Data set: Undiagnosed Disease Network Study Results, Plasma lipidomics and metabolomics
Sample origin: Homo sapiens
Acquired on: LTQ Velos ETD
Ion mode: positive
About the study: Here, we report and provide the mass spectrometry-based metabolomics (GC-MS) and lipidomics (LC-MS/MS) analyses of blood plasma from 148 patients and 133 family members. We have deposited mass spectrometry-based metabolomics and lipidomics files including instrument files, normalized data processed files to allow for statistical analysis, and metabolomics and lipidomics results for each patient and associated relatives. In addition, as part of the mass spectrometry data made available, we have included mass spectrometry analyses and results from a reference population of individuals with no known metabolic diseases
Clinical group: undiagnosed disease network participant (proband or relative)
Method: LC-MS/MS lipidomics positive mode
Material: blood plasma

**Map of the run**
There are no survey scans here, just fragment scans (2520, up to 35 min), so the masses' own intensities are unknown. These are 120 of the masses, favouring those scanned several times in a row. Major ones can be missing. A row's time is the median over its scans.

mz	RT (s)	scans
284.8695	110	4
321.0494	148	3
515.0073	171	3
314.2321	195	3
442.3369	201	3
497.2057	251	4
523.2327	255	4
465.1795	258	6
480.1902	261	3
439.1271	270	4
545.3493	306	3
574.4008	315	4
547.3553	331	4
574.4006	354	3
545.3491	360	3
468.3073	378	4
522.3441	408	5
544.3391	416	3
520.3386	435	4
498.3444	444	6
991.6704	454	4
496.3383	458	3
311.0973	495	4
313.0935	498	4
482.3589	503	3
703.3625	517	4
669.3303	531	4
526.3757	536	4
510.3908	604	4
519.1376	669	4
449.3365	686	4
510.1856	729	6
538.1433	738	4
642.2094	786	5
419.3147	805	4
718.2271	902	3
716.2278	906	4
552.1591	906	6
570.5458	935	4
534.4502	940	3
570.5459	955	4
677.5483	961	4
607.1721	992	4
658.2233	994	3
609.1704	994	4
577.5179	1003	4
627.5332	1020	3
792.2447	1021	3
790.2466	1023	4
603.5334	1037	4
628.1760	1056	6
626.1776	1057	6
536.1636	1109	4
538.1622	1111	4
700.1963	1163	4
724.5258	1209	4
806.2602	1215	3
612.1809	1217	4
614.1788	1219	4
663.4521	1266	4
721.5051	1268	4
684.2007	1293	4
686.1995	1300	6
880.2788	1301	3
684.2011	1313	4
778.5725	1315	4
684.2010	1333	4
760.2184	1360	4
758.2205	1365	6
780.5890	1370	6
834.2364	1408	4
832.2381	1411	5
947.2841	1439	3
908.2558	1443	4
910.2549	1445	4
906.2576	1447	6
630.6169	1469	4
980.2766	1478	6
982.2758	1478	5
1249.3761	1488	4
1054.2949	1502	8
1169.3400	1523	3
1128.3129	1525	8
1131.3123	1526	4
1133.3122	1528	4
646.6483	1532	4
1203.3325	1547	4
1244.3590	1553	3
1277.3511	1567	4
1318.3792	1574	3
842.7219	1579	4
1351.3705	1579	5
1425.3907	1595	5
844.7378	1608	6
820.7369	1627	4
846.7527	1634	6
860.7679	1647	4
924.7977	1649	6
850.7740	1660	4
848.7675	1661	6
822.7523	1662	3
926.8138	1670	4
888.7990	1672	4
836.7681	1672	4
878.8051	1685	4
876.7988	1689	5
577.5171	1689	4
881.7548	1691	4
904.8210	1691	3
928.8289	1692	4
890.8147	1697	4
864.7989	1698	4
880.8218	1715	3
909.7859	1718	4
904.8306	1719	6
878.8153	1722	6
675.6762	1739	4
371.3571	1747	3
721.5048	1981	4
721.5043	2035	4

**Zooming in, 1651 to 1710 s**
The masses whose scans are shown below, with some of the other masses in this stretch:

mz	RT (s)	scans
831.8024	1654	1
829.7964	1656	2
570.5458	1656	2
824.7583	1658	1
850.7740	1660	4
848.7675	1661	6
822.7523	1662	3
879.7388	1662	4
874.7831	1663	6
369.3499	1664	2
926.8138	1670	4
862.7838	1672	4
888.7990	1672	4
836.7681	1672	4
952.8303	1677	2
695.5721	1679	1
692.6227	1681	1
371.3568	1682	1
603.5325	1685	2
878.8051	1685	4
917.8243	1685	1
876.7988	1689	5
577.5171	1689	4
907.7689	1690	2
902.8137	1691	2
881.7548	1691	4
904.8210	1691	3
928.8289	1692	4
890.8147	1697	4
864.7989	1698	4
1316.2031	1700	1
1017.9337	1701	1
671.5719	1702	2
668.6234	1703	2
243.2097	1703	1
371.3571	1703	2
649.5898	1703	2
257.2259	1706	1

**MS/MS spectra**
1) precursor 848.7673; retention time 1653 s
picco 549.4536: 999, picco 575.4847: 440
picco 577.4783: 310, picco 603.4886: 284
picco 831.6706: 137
Tentative composition C53H102NO6+.

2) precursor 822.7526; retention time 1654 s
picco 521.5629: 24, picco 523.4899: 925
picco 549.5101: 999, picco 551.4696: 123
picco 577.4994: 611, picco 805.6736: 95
Tentative composition C51H100NO6+.

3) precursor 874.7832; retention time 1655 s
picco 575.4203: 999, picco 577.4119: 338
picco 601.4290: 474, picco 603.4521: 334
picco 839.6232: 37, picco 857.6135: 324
Tentative composition C55H104NO6+. A better scan would help confirm this. Much of the strong signal is not assigned to this ion.

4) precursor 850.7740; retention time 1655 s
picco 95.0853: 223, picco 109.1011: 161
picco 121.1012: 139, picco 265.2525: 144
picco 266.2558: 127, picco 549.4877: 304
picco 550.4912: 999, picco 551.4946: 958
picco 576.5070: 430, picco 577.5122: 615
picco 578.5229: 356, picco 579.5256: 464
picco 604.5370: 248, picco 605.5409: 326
Tentative composition C53H102NO6+. The selected precursor is its M+2 isotope peak.

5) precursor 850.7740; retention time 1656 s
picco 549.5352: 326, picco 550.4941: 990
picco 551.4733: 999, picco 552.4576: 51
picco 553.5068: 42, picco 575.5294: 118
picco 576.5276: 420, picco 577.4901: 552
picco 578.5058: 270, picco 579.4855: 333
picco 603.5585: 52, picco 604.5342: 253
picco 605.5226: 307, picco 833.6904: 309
Tentative composition C53H102NO6+. The selected precursor is its M+2 isotope peak.

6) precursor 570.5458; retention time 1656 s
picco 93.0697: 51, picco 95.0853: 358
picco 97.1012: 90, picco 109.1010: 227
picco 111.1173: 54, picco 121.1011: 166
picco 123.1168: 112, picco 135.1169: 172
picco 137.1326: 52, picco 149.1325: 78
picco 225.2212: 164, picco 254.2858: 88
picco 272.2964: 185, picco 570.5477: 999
Small ions: 149.1325 C11H17+, 137.1326 C10H17+, 135.1169 C10H15+, 123.1168 C9H15+, 121.1011 C9H13+, 111.1173 C8H15+, 109.1010 C8H13+, 97.1012 C7H13+, 95.0853 C7H11+, 93.0697 C7H9+. No confident formula. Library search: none.

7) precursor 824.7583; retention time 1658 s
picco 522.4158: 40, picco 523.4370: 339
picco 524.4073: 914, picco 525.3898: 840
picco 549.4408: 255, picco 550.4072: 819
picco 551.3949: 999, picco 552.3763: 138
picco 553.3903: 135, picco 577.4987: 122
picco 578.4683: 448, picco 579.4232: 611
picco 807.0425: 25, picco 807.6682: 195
Tentative composition C51H100NO6+. The selected precursor is its M+2 isotope peak.

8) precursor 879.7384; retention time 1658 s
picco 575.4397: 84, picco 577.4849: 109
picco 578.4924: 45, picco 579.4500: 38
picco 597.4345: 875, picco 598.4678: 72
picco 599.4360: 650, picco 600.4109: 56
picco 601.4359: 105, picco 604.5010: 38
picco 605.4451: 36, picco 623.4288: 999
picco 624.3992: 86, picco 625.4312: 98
Composition C55H100NaO6+; not identified further. A better scan would help confirm this. Much of the strong signal is not assigned to this ion.

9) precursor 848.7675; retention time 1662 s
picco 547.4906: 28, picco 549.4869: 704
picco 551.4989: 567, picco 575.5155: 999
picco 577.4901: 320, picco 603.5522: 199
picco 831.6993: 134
Tentative composition C53H102NO6+. A better scan would help confirm this.

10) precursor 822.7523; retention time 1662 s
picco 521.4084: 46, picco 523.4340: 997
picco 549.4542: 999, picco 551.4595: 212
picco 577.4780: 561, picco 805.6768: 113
Composition C51H100NO6+; not identified further. A better scan would help confirm this. Much of the strong signal is not assigned to this ion.

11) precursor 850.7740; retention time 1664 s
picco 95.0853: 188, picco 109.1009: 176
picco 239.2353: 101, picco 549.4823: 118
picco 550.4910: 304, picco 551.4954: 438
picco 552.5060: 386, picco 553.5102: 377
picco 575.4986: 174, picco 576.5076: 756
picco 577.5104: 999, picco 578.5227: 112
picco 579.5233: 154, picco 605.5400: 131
Composition C53H102NO6+; not identified further. The selected precursor is its M+2 isotope peak.

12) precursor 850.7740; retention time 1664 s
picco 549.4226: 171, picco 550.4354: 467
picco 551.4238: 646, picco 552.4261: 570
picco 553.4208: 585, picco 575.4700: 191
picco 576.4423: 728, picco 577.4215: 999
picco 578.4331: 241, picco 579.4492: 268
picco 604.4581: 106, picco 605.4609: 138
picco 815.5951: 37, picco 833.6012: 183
Tentative composition C53H102NO6+. The selected precursor is its M+2 isotope peak.

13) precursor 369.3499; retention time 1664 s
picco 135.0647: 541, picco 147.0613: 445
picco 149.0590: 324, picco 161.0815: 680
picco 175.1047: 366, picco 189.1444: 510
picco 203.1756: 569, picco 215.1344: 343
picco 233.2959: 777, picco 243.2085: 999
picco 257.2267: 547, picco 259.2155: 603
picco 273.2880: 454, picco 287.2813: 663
Tentative composition C27H45+. A better scan would help confirm this. Much of the strong signal is not assigned to this ion.

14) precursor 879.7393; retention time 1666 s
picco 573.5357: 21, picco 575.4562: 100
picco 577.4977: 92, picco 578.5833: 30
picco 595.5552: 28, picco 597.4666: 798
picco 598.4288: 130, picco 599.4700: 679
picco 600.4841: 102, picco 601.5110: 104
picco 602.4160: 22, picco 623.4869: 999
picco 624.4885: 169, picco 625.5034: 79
Composition C55H100NaO6+; not identified further. A better scan would help confirm this.

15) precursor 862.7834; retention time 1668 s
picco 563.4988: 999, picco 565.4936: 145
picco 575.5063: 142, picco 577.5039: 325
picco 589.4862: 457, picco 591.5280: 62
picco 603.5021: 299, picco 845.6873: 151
Composition C54H104NO6+; not identified further.

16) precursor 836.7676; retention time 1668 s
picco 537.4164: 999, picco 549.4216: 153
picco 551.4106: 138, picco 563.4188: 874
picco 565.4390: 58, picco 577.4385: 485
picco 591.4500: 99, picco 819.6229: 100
Tentative composition C52H102NO6+. A better scan would help confirm this. Much of the strong signal is not assigned to this ion.

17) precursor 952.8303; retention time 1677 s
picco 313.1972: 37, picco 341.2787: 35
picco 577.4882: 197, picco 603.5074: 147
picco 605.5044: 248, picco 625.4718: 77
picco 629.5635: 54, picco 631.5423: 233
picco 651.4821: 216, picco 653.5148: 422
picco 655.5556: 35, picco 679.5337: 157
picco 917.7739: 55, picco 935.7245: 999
Composition C61H110NO6+; not identified further. Much of the strong signal is not assigned to this ion.

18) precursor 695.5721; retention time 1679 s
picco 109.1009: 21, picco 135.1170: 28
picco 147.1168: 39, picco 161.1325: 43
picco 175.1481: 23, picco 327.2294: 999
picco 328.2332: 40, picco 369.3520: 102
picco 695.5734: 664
Likely the lipid CE 20:4 (C47H76O2, [M+Na]+).
Peak formulas, by exact mass: 161.1325: C12H17+ | 327.2294: C20H32NaO2+ | 369.3520: C27H45+ | 695.5734: precursor

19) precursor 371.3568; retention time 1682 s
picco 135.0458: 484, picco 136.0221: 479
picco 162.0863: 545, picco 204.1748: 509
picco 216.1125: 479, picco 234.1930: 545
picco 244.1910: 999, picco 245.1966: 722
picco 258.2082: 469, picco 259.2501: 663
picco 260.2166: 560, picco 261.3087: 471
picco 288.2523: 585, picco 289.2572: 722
Tentative composition C27H45+. The selected precursor is its M+2 isotope peak.

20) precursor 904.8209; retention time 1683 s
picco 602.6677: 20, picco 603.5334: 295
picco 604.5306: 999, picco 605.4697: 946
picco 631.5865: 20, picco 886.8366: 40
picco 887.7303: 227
Tentative composition C57H108NO6+. The selected precursor is its M+2 isotope peak.

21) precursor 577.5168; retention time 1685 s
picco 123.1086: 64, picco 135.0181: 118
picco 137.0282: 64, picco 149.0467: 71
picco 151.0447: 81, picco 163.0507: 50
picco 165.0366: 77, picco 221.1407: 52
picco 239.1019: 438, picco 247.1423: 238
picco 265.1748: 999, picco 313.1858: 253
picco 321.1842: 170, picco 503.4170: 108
Composition C37H69O4+; not identified further. A better scan would help confirm this. Much of the strong signal is not assigned to this ion.

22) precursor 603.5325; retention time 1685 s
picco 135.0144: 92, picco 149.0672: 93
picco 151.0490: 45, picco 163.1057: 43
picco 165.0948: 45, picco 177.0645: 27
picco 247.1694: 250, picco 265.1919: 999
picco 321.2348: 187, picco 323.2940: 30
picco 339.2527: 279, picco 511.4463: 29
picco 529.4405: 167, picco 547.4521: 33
Tentative composition C39H71O4+. A better scan would help confirm this. Much of the strong signal is not assigned to this ion.

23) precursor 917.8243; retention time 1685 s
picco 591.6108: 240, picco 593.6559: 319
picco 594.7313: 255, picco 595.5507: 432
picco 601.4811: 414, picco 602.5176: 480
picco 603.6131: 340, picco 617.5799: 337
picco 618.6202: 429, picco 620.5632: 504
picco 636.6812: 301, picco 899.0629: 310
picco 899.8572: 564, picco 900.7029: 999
Tentative composition C57H109N2O6+. This ion alone may not settle the call.

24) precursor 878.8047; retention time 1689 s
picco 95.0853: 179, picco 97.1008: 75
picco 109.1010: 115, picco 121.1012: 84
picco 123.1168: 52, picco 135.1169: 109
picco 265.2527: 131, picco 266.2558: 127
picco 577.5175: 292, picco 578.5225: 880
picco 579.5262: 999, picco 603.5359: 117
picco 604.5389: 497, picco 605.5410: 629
Tentative composition C55H106NO6+. The selected precursor is its M+2 isotope peak.

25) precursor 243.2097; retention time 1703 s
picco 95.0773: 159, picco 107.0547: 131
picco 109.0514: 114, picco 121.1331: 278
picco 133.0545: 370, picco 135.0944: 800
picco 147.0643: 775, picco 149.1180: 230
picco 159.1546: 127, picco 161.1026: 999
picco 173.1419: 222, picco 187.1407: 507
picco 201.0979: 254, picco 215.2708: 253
Composition C18H27+; not identified further. A better scan would help confirm this. Much of the strong signal is not assigned to this ion.

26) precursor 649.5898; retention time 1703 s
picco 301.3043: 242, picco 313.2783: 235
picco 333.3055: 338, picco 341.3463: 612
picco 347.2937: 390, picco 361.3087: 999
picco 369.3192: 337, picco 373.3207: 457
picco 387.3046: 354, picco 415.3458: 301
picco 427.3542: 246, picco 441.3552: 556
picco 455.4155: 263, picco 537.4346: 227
Tentative composition C45H77O2+. A better scan would help confirm this. Much of the strong signal is not assigned to this ion.

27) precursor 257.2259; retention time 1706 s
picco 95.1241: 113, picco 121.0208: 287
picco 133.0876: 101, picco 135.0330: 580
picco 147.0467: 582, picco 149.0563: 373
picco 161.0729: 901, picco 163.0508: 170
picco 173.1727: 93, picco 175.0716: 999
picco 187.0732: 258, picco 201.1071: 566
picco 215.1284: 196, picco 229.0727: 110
Composition C19H29+; not identified further. A better scan would help confirm this. Much of the strong signal is not assigned to this ion.

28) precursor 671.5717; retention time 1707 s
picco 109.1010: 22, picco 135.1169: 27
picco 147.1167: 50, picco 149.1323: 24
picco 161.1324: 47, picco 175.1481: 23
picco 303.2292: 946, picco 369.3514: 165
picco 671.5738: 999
[M+Na]+ of C45H76O2. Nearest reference: CE 18:2; the fit is partial.
Peak formulas, by exact mass: 161.1324: C12H17+ | 303.2292: C18H32NaO2+ | 369.3514: C27H45+ | 671.5738: precursor

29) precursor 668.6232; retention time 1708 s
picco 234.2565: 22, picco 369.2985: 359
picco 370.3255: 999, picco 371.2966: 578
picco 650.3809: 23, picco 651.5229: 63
Tentative composition C45H80NO2+. The selected precursor is its M+2 isotope peak.

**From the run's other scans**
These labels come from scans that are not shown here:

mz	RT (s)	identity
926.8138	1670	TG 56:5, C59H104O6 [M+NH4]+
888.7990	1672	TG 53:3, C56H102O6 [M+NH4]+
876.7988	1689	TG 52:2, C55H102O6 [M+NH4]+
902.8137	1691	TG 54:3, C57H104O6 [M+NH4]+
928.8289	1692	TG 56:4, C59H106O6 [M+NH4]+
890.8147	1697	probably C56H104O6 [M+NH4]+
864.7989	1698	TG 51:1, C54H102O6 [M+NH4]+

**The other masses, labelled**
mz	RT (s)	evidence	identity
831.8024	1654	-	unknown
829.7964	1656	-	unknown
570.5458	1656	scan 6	unknown
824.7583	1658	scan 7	perhaps an isotope peak of C51H100NO6+
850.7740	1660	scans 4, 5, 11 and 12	perhaps an isotope peak of C53H102NO6+
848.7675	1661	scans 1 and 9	tentatively C53H102NO6+
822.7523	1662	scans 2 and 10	tentatively C51H100NO6+
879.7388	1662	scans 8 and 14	probably C55H100NaO6+ (the spectrum may be mixed)
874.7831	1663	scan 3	tentatively C55H104NO6+ (the spectrum may be mixed)
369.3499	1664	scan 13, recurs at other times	tentatively C27H45+ (the spectrum may be mixed) (perhaps background, or a peak's tail)
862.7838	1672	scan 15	probably C54H104NO6+
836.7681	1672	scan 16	tentatively C52H102NO6+ (the spectrum may be mixed)
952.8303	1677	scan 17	probably C61H110NO6+ (the spectrum may be mixed)
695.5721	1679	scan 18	likely CE 20:4, C47H76O2 [M+Na]+
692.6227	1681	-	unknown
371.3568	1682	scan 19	perhaps an isotope peak of C27H45+
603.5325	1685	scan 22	tentatively C39H71O4+ (the spectrum may be mixed)
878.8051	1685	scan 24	perhaps an isotope peak of C55H106NO6+
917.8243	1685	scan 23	tentatively C57H109N2O6+
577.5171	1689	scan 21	probably C37H69O4+ (the spectrum may be mixed)
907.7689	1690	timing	probably [M+Na]+ of the molecule that gives 902.8137 (TG 54:3)
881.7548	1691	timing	probably [M+Na]+ of the molecule that gives 876.7988 (TG 52:2)
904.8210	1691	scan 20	perhaps an isotope peak of C57H108NO6+
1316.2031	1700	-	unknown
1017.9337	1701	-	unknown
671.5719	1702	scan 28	tentatively CE 18:2 or an isomer, C45H76O2 [M+Na]+
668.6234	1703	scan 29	perhaps an isotope peak of C45H80NO2+
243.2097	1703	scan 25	probably C18H27+ (the spectrum may be mixed)
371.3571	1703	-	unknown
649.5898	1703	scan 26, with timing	probably [M+H]+ of the molecule that gives 671.5719 (tentatively CE 18:2 or an isomer)
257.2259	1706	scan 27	probably C19H29+ (the spectrum may be mixed)

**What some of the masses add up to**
- At 1689 s, 2 masses probably come from one molecule, TG 52:2 (C55H102O6): 876.7988 [M+NH4]+ and 881.7548 [M+Na]+.
- At 1691 s, 2 masses probably come from one molecule, TG 54:3 (C57H104O6): 902.8137 [M+NH4]+ and 907.7689 [M+Na]+.
- At 1702 s, 2 masses probably come from one molecule, tentatively CE 18:2 or an isomer (C45H76O2): 671.5719 [M+Na]+ and 649.5898 [M+H]+.